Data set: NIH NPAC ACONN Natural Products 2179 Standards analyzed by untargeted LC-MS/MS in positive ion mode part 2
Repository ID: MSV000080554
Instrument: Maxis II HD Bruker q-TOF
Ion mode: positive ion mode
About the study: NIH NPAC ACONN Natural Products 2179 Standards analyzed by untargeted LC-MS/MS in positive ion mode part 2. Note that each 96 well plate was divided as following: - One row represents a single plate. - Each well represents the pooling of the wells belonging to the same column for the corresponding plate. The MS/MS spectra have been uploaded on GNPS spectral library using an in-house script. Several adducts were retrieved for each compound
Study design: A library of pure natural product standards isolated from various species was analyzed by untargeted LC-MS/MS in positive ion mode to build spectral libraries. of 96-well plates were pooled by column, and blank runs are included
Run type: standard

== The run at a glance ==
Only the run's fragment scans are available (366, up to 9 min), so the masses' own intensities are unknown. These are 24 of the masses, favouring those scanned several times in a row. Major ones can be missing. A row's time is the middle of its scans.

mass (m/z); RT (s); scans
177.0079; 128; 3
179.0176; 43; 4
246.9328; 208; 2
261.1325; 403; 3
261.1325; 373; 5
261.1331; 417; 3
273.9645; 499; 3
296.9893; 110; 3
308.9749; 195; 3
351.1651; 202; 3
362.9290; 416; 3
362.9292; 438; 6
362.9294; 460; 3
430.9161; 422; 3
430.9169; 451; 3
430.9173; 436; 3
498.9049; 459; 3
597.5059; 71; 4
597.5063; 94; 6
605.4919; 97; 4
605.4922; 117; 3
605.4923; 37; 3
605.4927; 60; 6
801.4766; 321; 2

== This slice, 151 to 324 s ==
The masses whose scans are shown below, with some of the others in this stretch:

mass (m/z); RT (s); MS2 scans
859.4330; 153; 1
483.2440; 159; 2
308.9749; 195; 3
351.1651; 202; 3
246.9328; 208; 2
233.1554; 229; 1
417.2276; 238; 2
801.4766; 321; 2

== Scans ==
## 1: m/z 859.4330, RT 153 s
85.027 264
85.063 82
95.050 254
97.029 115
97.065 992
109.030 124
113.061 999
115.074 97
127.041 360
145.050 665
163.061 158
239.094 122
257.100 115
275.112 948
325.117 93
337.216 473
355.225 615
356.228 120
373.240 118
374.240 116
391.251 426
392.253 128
C42H67O18+; most likely C42H66O18 as [M+H]+. No structure assigned. Estimated probability 0.95.
Ranked candidates for C42H66O18 [M+H]+: COC1CC(OC2CCC3(C)C(CCC4C3CCC3(C)C(C5=CC(=O)OC5)C(O)CC43O)C2)OC(C)C1OC1OC(COC2OC(CO)C(O)C(O)C2O)C(O)C(O)C1O 25%; COC1CC(OC2CCC3(C)C(CCC4(O)C3CCC3(C)C(C5=CC(=O)OC5)CCC34O)C2)OC(C)C1OC1OC(COC2OC(CO)C(O)C(O)C2O)C(O)C(O)C1O 12%; COC1CC(OC2CCC3(C)C(CCC(=O)C3CCC3(C)C(O)CCC3C3=CC(=O)OC3)C2)OC(C)C1OC1OC(COC2OC(CO)C(O)C(O)C2O)C(O)C(O)C1O 5%; other 58%

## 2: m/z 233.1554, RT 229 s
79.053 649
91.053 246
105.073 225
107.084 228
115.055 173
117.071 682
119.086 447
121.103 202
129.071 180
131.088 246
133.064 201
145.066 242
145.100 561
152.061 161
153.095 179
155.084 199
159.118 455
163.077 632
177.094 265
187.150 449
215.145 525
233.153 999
The ion is C15H21O2+. Estimated probability 0.97.

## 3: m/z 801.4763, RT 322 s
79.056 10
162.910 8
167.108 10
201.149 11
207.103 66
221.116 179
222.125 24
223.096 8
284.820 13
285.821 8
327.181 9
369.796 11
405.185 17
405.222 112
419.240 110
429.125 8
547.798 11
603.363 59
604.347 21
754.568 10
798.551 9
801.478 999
C43H70NaO12+; most likely C43H70O12 as [M+Na]+. No structure assigned. Estimated probability 0.94.

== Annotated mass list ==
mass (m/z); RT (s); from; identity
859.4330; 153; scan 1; probably C42H66O18 [M+H]+
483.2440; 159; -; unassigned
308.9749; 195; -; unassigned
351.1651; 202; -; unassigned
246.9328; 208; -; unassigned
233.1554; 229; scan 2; C15H21O2+
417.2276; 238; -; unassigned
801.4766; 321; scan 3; probably C43H70O12 [M+Na]+